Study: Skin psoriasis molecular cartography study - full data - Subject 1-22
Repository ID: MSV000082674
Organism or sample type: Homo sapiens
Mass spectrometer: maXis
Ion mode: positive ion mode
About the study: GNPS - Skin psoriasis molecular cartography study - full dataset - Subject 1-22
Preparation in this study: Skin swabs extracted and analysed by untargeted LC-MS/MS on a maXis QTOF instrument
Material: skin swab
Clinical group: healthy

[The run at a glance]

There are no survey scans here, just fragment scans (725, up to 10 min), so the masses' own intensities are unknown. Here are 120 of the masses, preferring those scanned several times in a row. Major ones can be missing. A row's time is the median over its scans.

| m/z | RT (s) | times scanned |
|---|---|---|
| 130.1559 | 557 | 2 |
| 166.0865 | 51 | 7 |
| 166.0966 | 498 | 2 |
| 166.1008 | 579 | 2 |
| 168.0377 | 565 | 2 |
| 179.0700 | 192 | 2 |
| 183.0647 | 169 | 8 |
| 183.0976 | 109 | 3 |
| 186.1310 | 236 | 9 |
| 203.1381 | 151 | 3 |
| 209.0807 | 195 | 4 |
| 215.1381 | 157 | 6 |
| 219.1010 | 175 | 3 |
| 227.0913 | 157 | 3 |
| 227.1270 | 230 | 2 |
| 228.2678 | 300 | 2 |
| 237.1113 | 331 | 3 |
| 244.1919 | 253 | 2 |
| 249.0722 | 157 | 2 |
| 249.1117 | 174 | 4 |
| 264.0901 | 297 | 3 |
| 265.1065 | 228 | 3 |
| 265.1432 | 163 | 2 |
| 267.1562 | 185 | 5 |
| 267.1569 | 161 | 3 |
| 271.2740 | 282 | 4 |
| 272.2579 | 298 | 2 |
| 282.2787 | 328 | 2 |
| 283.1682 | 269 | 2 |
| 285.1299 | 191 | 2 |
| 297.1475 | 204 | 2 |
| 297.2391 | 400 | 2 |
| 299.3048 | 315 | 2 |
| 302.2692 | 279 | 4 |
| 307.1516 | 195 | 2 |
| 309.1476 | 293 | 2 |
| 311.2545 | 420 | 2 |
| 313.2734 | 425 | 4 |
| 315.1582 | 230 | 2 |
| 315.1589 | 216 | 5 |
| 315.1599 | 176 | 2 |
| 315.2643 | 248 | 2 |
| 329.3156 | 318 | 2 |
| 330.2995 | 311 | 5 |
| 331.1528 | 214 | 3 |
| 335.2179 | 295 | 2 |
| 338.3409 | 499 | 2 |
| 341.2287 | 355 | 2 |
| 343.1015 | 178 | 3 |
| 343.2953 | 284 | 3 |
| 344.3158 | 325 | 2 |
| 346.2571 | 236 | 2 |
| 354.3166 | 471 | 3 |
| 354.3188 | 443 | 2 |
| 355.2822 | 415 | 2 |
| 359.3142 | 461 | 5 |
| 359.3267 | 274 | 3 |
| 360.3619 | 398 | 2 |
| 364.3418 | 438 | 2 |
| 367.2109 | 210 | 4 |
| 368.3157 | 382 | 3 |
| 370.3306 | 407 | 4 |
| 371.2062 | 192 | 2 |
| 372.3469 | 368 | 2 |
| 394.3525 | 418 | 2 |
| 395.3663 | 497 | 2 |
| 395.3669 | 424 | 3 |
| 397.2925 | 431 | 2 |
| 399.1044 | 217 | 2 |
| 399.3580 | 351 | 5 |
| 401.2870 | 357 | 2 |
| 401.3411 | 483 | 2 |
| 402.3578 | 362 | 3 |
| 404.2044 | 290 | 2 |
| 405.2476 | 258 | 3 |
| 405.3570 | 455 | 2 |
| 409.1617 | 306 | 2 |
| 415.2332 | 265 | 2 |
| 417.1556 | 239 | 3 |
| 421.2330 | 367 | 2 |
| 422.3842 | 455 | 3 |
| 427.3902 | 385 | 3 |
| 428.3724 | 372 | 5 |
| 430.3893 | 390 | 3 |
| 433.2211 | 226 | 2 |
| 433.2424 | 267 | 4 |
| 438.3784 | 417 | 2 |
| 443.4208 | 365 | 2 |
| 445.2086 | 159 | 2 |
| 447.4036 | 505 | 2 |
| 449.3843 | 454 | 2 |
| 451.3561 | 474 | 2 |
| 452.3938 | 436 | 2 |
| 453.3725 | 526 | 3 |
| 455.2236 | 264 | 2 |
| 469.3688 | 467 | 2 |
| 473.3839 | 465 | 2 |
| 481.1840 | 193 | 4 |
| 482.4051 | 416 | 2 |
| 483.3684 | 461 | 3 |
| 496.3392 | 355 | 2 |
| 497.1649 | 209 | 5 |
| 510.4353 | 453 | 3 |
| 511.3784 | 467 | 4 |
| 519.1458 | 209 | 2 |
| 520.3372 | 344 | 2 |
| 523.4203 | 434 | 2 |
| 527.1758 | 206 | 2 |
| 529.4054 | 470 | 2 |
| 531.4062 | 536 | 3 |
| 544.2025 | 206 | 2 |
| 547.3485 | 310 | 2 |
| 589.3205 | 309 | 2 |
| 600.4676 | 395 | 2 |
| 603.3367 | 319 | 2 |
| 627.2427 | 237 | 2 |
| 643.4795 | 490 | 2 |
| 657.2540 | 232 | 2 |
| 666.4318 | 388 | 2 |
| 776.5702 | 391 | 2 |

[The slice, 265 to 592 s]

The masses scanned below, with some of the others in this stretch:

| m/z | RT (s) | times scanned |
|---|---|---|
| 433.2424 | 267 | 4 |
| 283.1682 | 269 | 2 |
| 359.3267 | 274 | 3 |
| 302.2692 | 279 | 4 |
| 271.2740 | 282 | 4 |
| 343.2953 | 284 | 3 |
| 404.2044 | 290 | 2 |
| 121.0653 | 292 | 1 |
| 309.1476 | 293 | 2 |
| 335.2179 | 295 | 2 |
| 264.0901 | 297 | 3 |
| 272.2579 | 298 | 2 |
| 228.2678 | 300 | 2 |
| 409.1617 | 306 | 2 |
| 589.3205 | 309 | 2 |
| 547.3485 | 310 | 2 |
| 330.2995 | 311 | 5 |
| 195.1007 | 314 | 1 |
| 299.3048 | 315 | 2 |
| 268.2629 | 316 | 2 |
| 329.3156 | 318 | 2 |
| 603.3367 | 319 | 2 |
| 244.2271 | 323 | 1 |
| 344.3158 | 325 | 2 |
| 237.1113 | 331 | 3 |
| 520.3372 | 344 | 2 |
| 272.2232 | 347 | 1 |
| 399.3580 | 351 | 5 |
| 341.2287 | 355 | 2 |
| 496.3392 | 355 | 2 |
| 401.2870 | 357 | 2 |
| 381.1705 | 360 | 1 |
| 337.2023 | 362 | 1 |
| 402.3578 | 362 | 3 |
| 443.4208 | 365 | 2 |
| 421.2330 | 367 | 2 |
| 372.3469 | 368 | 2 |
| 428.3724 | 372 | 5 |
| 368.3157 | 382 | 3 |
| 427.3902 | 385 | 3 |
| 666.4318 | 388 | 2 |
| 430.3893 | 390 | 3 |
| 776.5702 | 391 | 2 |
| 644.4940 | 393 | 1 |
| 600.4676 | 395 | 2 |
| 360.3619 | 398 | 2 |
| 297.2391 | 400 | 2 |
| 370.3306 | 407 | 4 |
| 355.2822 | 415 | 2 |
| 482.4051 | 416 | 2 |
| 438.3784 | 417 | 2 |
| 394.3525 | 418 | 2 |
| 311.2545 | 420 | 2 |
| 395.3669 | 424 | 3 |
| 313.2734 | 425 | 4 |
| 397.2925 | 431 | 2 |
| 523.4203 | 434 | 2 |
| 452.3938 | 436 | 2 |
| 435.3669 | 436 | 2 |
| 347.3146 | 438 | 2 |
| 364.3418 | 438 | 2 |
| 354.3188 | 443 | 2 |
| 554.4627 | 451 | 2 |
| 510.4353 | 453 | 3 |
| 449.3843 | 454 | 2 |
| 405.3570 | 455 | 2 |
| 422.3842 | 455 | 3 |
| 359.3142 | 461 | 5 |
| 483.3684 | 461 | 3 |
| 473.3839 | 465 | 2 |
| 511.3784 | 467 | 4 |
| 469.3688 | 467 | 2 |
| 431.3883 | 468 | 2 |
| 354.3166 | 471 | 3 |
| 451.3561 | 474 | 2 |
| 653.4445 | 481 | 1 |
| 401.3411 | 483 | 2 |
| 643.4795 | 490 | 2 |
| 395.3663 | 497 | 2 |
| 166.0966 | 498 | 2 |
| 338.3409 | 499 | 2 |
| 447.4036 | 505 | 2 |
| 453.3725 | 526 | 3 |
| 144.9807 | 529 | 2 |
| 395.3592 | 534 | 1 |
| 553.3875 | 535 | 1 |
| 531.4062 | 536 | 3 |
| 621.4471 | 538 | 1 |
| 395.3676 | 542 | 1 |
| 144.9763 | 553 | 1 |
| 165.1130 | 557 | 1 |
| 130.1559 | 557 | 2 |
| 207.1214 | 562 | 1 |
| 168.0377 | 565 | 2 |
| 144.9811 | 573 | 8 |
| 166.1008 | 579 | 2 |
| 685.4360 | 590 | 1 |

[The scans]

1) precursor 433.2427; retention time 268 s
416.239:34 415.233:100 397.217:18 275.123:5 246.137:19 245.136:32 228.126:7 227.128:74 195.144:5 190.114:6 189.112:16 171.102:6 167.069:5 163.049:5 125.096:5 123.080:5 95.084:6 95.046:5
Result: Tentative composition C21H37O9+.
Annotated peaks:
  415.233 = C21H35O8+ loss of H2O
  245.136 = C12H21O5+
  227.128 = C12H19O4+
  189.112 = C9H17O4+
  171.102 = C9H15O3+
  167.069 = C9H11O3+
  125.096 = C8H13O+
  123.080 = C8H11O+

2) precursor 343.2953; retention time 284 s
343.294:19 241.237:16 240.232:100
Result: The ion is C19H39N2O3+. Likely class: Carboxylic acids and derivatives.
Annotated peaks:
  343.294 = precursor
  240.232 = C15H30NO+

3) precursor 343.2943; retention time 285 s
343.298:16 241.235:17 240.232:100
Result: The ion is C19H39N2O3+. Likely class: Carboxylic acids and derivatives.
Annotated peaks:
  343.298 = precursor
  240.232 = C15H30NO+

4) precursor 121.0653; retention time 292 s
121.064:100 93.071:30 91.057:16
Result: The ion is C8H9O+.
Annotated peaks:
  121.064 = precursor
  93.071 = C7H9+ loss of CO

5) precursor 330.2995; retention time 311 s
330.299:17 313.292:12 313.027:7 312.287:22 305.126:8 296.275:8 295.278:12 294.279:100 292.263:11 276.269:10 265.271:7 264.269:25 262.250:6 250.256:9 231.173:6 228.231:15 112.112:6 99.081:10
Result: Likely formula C19H39NO3 ([M+H]+, ion C19H40NO3+).
Annotated peaks:
  330.299 = precursor
  312.287 = C19H38NO2+ loss of H2O
  294.279 = C19H36NO+ loss of 2 H2O
  276.269 = C19H34N+ loss of 3 H2O
  264.269 = C18H34N+
  228.231 = C14H30NO+
  112.112 = C7H14N+
  99.081 = C6H11O+

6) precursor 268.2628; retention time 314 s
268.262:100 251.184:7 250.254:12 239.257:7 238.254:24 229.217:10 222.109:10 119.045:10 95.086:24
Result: The ion is C17H34NO+.
Annotated peaks:
  268.262 = precursor
  250.254 = C17H32N+ loss of H2O
  238.254 = C16H32N+ loss of CH2O
  95.086 = C7H11+

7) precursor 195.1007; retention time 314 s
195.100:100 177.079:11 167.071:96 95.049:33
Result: Likely formula C11H14O3 ([M+H]+, ion C11H15O3+).
Annotated peaks:
  195.100 = precursor
  167.071 = C9H11O3+ loss of C2H4
  95.049 = C6H7O+
Structure candidates for C11H14O3 [M+H]+, most likely first:
  Ethyl 4-ethoxybenzoate, CCOC(=O)c1ccc(OCC)cc1: 0.41
  2-(1-ethoxyethenyl)-4-methoxyphenol, C=C(OCC)c1cc(OC)ccc1O: 0.05
  ethyl 3-oxobicyclo[2.2.2]oct-4-ene-2-carboxylate, CCOC(=O)C1C(=O)C2=CCC1CC2: 0.04
  something else: 0.50

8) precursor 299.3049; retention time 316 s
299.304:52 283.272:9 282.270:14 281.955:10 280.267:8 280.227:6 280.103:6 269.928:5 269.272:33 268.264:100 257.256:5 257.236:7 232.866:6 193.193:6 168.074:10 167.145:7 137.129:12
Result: Likely formula C18H38N2O ([M+H]+, ion C18H39N2O+).
Annotated peaks:
  299.304 = precursor
  283.272 = C17H35N2O+ loss of CH4
  268.264 = C17H34NO+ loss of CH5N

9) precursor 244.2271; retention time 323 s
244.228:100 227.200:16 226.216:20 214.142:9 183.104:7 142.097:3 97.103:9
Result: The ion is C14H30NO2+.
Annotated peaks:
  244.228 = precursor
  227.200 = C14H27O2+ loss of NH3
  226.216 = C14H28NO+ loss of H2O
Structure candidates for C14H29NO2 [M+H]+, most likely first:
  N-lauroylethanolamine, CCCCCCCCCCCC(=O)NCCO: 0.14
  14-aminotetradecanoic Acid, NCCCCCCCCCCCCCC(=O)O: 0.09
  something else: 0.77

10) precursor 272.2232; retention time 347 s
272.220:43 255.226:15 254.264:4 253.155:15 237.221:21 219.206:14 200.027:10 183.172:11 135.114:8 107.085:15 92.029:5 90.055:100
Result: Likely formula C15H29NO3 ([M+H]+, ion C15H30NO3+). Likely class: Carboxylic acids and derivatives.
Annotated peaks:
  272.220 = precursor
  107.085 = C8H11+
  90.055 = C3H8NO2+
Structure candidates for C15H29NO3 [M+H]+, most likely first:
  N-Dodecanoyl-N-methylglycine, CCCCCCCCCCCC(=O)N(C)CC(=O)O: 0.18
  2-(dodecanoylamino)propanoic acid, CCCCCCCCCCCC(=O)NC(C)C(=O)O: 0.04
  something else: 0.78

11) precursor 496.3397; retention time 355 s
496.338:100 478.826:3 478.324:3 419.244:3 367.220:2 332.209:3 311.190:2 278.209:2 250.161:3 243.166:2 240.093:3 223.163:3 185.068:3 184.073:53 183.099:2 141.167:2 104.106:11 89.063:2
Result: Lipid: LPC 16:0 (C24H50NO7P, [M+H]+).
Annotated peaks:
  496.338 = precursor
  184.073 = C5H15NO4P+
  104.106 = C5H14NO+

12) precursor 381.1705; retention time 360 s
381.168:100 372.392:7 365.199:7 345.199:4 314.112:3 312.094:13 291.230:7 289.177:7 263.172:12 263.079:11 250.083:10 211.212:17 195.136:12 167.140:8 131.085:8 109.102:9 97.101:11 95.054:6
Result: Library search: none. No formula scored well. Small ions: 109.102 C8H13+, 97.101 C7H13+.

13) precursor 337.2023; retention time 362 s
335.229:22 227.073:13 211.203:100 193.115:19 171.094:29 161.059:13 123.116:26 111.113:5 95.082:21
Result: Tentative composition C16H33O5S+. A better scan would help confirm this. Much of the strong signal is not assigned to this ion.

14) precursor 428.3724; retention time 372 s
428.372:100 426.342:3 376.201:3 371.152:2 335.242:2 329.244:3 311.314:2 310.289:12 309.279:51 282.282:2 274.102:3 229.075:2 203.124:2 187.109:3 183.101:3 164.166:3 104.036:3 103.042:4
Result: The ion is C25H50NO4+.
Annotated peaks:
  428.372 = precursor
  309.279 = C20H37O2+
  183.101 = C10H15O3+

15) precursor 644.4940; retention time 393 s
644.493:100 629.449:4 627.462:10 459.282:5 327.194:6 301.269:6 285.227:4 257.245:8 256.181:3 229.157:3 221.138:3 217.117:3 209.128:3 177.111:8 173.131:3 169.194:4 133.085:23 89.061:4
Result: Likely formula C32H66O11 ([M+NH4]+, ion C32H70NO11+).
Annotated peaks:
  644.493 = precursor
  459.282 = C20H43O11+
  327.194 = C21H27O3+
  256.181 = C18H24O+•
  229.157 = C16H21O+
  221.138 = C10H21O5+
  177.111 = C8H17O4+
  169.194 = C12H25+
  133.085 = C6H13O3+
  89.061 = C4H9O2+
Structure candidates for C32H66O11 [M+NH4]+, most likely first:
  CCCCCCCCCCCCOCCOCCOCCOCCOCCOCCOCCOCCOCCOCCO: 0.43
  something else: 0.57

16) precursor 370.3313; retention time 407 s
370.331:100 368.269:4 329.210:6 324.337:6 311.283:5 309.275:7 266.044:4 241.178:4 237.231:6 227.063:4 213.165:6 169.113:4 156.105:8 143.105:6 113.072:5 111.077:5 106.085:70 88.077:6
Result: The ion is C22H44NO3+.
Annotated peaks:
  370.331 = precursor
  241.178 = C14H25O3+
  106.085 = C4H12NO2+
  88.077 = C4H10NO+

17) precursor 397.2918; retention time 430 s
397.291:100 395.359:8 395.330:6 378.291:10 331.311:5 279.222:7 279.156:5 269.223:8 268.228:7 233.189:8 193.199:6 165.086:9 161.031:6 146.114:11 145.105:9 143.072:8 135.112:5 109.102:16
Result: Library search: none. No formula scored well. Small ions: 135.112 C5H15N2O2+, 109.102 C8H13+.

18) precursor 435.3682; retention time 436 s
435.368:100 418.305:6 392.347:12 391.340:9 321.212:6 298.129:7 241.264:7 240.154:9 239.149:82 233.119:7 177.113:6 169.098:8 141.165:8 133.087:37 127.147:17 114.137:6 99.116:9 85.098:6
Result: Likely formula C24H50O6 ([M+H]+, ion C24H51O6+). Likely class: Organooxygen compounds.
Annotated peaks:
  435.368 = precursor
  391.340 = C22H47O5+ loss of C2H4O
  239.149 = C10H23O6+
  141.165 = C10H21+
  127.147 = C9H19+
  99.116 = C7H15+
Structure candidates for C24H50O6 [M+H]+, most likely first:
  CCCCCCCCCCCCCCOCCOCCOCCOCCOCCO: 0.38
  CCCCCCCCOCCOCCOCCOCCOCCOCCCCCC: 0.10
  CCCCCCCOCCOCCOCCOCCOCCOCCCCCCC: 0.07
  CCCCCCCCCCOCCOCCOCCOCCOCCOCCCC: 0.03
  something else: 0.42

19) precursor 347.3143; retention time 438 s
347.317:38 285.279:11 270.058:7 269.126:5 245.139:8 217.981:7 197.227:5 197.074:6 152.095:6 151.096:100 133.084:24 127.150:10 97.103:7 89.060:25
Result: Tentatively 2-[2-(2-tetradecoxyethoxy)ethoxy]ethanol, CCCCCCCCCCCCCCOCCOCCOCCO or a related isomer (C20H42O4, [M+H]+). A better scan would help confirm this.
Annotated peaks:
  347.317 = precursor
  285.279 = C18H37O2+ loss of C2H6O2
  197.227 = C14H29+
  151.096 = C6H15O4+

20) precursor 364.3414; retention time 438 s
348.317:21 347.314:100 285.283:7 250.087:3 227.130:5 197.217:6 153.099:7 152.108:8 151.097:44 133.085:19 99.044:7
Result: Appears at about the same time as scan 19, and together they fit one molecule, C20H42O4, as [M+H]+ there and [M+NH4]+ here. So this ion is probably C20H46NO4+.
Annotated peaks:
  347.314 = C20H43O4+ loss of NH3
  151.097 = C6H15O4+
  99.044 = C5H7O2+
Structure candidates for C20H42O4 [M+NH4]+, most likely first:
  2-[2-(2-tetradecoxyethoxy)ethoxy]ethanol, CCCCCCCCCCCCCCOCCOCCOCCO: 0.47
  something else: 0.53

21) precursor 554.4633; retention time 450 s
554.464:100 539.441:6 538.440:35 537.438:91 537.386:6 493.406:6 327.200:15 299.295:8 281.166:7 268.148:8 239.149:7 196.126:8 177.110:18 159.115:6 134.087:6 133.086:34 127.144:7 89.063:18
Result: The ion is C29H64NO8+. Another ion of the same compound would help confirm this.
Annotated peaks:
  554.464 = precursor
  537.438 = C29H61O8+ loss of NH3
  493.406 = C27H57O7+ loss of C2H7NO
  327.200 = C14H31O8+
  299.295 = C19H39O2+
  239.149 = C10H23O6+

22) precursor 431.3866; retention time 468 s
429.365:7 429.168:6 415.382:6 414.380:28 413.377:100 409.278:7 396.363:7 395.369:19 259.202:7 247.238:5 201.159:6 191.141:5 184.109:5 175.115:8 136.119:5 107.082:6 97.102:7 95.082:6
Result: The ion is C29H51O2+.
Annotated peaks:
  413.377 = C29H49O+ loss of H2O
  395.369 = C29H47+ loss of 2 H2O
  97.102 = C7H13+

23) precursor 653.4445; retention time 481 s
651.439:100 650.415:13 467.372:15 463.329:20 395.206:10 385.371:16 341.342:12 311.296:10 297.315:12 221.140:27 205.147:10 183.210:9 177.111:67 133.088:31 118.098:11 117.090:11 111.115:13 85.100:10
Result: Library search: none. No formula scored well. Small ions: 118.098 C4H12N3O+, 85.100 C6H13+.

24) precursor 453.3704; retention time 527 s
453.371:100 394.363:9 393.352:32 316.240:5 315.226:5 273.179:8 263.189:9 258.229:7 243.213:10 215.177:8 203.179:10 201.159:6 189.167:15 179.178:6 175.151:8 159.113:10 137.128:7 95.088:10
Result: Tentative composition C31H49O2+.

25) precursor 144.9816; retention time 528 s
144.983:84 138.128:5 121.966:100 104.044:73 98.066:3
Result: Tentative composition C2H7ClO3P+. Much of the strong signal is not assigned to this ion.

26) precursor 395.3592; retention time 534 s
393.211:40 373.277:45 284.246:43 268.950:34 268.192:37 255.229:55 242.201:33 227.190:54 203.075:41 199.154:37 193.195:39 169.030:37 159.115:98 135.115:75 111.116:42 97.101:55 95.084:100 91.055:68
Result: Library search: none. No formula scored well. Small ions: 111.116 C8H15+, 97.101 C7H13+, 91.055 C7H7+.

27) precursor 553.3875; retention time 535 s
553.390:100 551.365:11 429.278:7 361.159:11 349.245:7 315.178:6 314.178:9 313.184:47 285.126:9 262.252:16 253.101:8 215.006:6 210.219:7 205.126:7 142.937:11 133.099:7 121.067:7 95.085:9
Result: Tentative composition C33H54NaO5+. A better scan would help confirm this.

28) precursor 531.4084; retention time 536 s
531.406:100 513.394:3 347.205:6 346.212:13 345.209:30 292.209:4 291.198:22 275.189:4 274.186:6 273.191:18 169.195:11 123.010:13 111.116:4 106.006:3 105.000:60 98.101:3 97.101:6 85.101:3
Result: [M+H]+ of C30H58O5S; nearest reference CCCCCCCCCCCCOC(=O)CCSCCC(=O)OCCCCCCC(O)CCCCC, or a close isomer. Branching and double-bond position are not determined by this spectrum. Class: Carboxylic acids and derivatives.
Annotated peaks:
  531.406 = precursor
  513.394 = C30H57O4S+ loss of H2O
  345.209 = C18H33O4S+
  291.198 = C15H31O3S+
  169.195 = C12H25+
  123.010 = C3H7O3S+
  111.116 = C8H15+
  105.000 = C3H5O2S+
  97.101 = C7H13+
  85.101 = C6H13+

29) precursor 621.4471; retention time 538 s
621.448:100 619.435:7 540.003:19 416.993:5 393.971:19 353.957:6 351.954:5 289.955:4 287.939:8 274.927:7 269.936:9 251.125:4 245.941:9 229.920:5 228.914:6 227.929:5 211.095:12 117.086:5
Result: Tentative composition C38H62NaO5+. Another ion of the same compound would help confirm this.

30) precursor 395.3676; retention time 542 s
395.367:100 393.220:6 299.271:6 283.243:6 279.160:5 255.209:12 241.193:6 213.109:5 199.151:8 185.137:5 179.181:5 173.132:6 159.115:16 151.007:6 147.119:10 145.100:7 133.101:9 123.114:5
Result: Tentative composition C29H47+.

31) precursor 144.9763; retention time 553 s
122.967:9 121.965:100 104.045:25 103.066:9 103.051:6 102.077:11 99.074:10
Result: Likely inorganic or metal-containing ion. A better scan would help confirm this.

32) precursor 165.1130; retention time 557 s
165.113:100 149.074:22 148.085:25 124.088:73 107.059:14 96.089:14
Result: Tentative composition C8H13N4+. A better scan would help confirm this.

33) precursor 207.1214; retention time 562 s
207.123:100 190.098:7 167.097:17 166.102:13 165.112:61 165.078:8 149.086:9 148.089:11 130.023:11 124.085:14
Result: Tentative composition C8H16N4NaO+. Another ion of the same compound would help confirm this.

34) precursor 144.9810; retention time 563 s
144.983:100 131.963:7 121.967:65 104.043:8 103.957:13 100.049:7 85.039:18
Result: Tentative composition C2H7ClO3P+. A better scan would help confirm this.

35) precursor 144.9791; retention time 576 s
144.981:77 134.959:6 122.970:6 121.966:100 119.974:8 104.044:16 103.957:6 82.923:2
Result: Likely inorganic or metal-containing ion.

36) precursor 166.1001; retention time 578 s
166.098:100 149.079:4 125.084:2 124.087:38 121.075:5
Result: Likely formula C8H11N3O ([M+H]+, ion C8H12N3O+).
Annotated peaks:
  166.098 = precursor
  124.087 = C6H10N3+ loss of C2H2O
  121.075 = C7H9N2+ loss of CH3NO

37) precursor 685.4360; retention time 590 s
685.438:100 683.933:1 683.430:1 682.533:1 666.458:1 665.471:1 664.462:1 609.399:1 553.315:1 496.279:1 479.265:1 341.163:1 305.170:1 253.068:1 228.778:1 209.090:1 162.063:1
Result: Tentative composition C42H63NaO4P+. Another ion of the same compound would help confirm this.

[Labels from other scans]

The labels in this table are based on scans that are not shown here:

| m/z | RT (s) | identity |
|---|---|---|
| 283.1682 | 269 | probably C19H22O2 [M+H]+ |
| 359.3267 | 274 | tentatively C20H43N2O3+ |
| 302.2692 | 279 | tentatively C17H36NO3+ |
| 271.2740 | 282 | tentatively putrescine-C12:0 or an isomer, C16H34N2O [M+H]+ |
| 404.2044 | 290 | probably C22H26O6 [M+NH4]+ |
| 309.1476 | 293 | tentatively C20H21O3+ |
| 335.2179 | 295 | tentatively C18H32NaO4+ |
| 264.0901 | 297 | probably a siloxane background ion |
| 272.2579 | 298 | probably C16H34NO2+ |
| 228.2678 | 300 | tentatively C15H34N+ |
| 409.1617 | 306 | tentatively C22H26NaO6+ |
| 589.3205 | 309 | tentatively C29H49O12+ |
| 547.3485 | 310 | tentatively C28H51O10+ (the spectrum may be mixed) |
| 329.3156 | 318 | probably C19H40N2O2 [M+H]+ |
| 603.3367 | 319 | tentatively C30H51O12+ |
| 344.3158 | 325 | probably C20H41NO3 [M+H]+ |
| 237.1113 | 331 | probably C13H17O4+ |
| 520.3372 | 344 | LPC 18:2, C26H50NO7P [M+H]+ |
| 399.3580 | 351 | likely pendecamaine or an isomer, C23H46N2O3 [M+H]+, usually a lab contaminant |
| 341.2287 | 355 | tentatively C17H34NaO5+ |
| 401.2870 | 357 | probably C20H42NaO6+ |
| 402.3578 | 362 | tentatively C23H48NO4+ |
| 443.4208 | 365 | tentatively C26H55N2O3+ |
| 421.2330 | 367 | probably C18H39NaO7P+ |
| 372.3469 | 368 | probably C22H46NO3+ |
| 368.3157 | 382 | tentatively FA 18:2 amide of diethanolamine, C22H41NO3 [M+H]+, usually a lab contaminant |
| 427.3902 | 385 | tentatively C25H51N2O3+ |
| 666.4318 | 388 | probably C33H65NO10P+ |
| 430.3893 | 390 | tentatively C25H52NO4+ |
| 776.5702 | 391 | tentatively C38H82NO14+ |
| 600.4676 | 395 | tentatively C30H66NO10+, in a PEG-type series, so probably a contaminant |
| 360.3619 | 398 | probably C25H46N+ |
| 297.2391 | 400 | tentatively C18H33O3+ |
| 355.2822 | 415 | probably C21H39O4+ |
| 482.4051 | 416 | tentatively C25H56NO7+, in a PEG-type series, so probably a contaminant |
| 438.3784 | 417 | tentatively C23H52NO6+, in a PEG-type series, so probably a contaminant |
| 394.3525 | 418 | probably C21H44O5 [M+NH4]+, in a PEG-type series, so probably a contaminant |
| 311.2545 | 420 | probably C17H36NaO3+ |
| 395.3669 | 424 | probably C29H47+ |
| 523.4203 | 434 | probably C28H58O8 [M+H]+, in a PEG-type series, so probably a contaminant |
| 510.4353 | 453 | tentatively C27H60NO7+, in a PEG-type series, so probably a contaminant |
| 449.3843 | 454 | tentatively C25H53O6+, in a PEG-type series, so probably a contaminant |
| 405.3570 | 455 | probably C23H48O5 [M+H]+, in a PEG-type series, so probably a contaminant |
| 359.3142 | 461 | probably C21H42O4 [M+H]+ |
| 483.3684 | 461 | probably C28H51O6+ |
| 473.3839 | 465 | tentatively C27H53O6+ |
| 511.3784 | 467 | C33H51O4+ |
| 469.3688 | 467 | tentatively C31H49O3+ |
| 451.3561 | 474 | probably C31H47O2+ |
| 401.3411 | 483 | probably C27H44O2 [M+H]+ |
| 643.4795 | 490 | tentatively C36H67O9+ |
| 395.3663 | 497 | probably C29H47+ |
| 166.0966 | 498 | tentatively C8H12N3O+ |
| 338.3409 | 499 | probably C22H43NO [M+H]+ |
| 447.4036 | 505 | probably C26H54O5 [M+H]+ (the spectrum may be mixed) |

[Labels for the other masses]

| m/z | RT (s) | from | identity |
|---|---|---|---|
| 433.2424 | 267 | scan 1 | tentatively C21H37O9+ |
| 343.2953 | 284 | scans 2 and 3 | C19H39N2O3+ |
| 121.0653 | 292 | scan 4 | C8H9O+ |
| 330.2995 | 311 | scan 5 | probably C19H39NO3 [M+H]+ |
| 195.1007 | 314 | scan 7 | probably C11H14O3 [M+H]+ |
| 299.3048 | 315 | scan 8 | probably C18H38N2O [M+H]+ |
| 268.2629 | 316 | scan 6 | C17H34NO+ |
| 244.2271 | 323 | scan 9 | C14H30NO2+ |
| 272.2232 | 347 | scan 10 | probably C15H29NO3 [M+H]+ |
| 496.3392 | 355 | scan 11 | LPC 16:0, C24H50NO7P [M+H]+ |
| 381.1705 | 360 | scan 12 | not assigned |
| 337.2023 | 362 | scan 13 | tentatively C16H33O5S+ (the spectrum may be mixed) |
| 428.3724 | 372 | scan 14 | C25H50NO4+ |
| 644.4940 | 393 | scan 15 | probably C32H66O11 [M+NH4]+, in a PEG-type series, so probably a contaminant |
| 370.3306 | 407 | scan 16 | C22H44NO3+ |
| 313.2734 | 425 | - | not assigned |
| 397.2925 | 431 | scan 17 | not assigned |
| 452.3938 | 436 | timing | probably [M+NH4]+ of the molecule that gives 435.3669 (C24H50O6), in a PEG-type series, so probably a contaminant |
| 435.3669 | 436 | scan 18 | probably C24H50O6 [M+H]+, in a PEG-type series, so probably a contaminant |
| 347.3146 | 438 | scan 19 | tentatively 2-[2-(2-tetradecoxyethoxy)ethoxy]ethanol or an isomer, C20H42O4 [M+H]+, usually a lab contaminant |
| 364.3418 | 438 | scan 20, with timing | probably [M+NH4]+ of the molecule that gives 347.3146 (tentatively 2-[2-(2-tetradecoxyethoxy)ethoxy]ethanol or an isomer), usually a lab contaminant |
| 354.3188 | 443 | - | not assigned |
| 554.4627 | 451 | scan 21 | probably C29H64NO8+, in a PEG-type series, so probably a contaminant |
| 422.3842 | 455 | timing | probably [M+NH4]+ of the molecule that gives 405.3570 (C23H48O5), in a PEG-type series, so probably a contaminant |
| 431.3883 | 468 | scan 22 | C29H51O2+ |
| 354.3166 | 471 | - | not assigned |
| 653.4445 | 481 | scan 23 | not assigned |
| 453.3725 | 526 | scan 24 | tentatively C31H49O2+ |
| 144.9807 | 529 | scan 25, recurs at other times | tentatively C2H7ClO3P+ (the spectrum may be mixed) (perhaps background, or a peak's tail) |
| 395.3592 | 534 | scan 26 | not assigned |
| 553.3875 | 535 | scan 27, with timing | tentatively C33H54NaO5+, though it may just be [M+Na]+ of the molecule that gives 531.4062 (tentatively CCCCCCCCCCCCOC(=O)CCSCCC(=O)OCCCCCCC(O)CCCCC or an isomer), usually a lab contaminant |
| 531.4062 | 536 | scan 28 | tentatively CCCCCCCCCCCCOC(=O)CCSCCC(=O)OCCCCCCC(O)CCCCC or an isomer, C30H58O5S [M+H]+, usually a lab contaminant |
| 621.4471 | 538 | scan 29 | tentatively C38H62NaO5+ |
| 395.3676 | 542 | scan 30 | tentatively C29H47+ |
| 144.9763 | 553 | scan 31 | probably an inorganic or metal-containing ion |
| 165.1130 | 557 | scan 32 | tentatively C8H13N4+ |
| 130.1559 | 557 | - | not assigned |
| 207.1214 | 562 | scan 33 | tentatively C8H16N4NaO+ |
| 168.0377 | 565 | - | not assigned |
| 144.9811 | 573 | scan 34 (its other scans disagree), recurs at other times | tentatively C2H7ClO3P+ (perhaps background, or a peak's tail) |
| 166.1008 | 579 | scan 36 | probably C8H11N3O [M+H]+ |
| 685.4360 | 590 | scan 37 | tentatively C42H63NaO4P+ |

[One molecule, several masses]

- At 436 s, 2 masses probably come from one molecule, C24H50O6, in a PEG-type series, so probably a contaminant: 435.3669 [M+H]+ and 452.3938 [M+NH4]+.
- At 438 s, 2 masses probably come from one molecule, tentatively 2-[2-(2-tetradecoxyethoxy)ethoxy]ethanol or an isomer (C20H42O4), usually a lab contaminant: 347.3146 [M+H]+ and 364.3418 [M+NH4]+.
- At 455 s, 2 masses probably come from one molecule, C23H48O5, in a PEG-type series, so probably a contaminant: 405.3570 [M+H]+ and 422.3842 [M+NH4]+.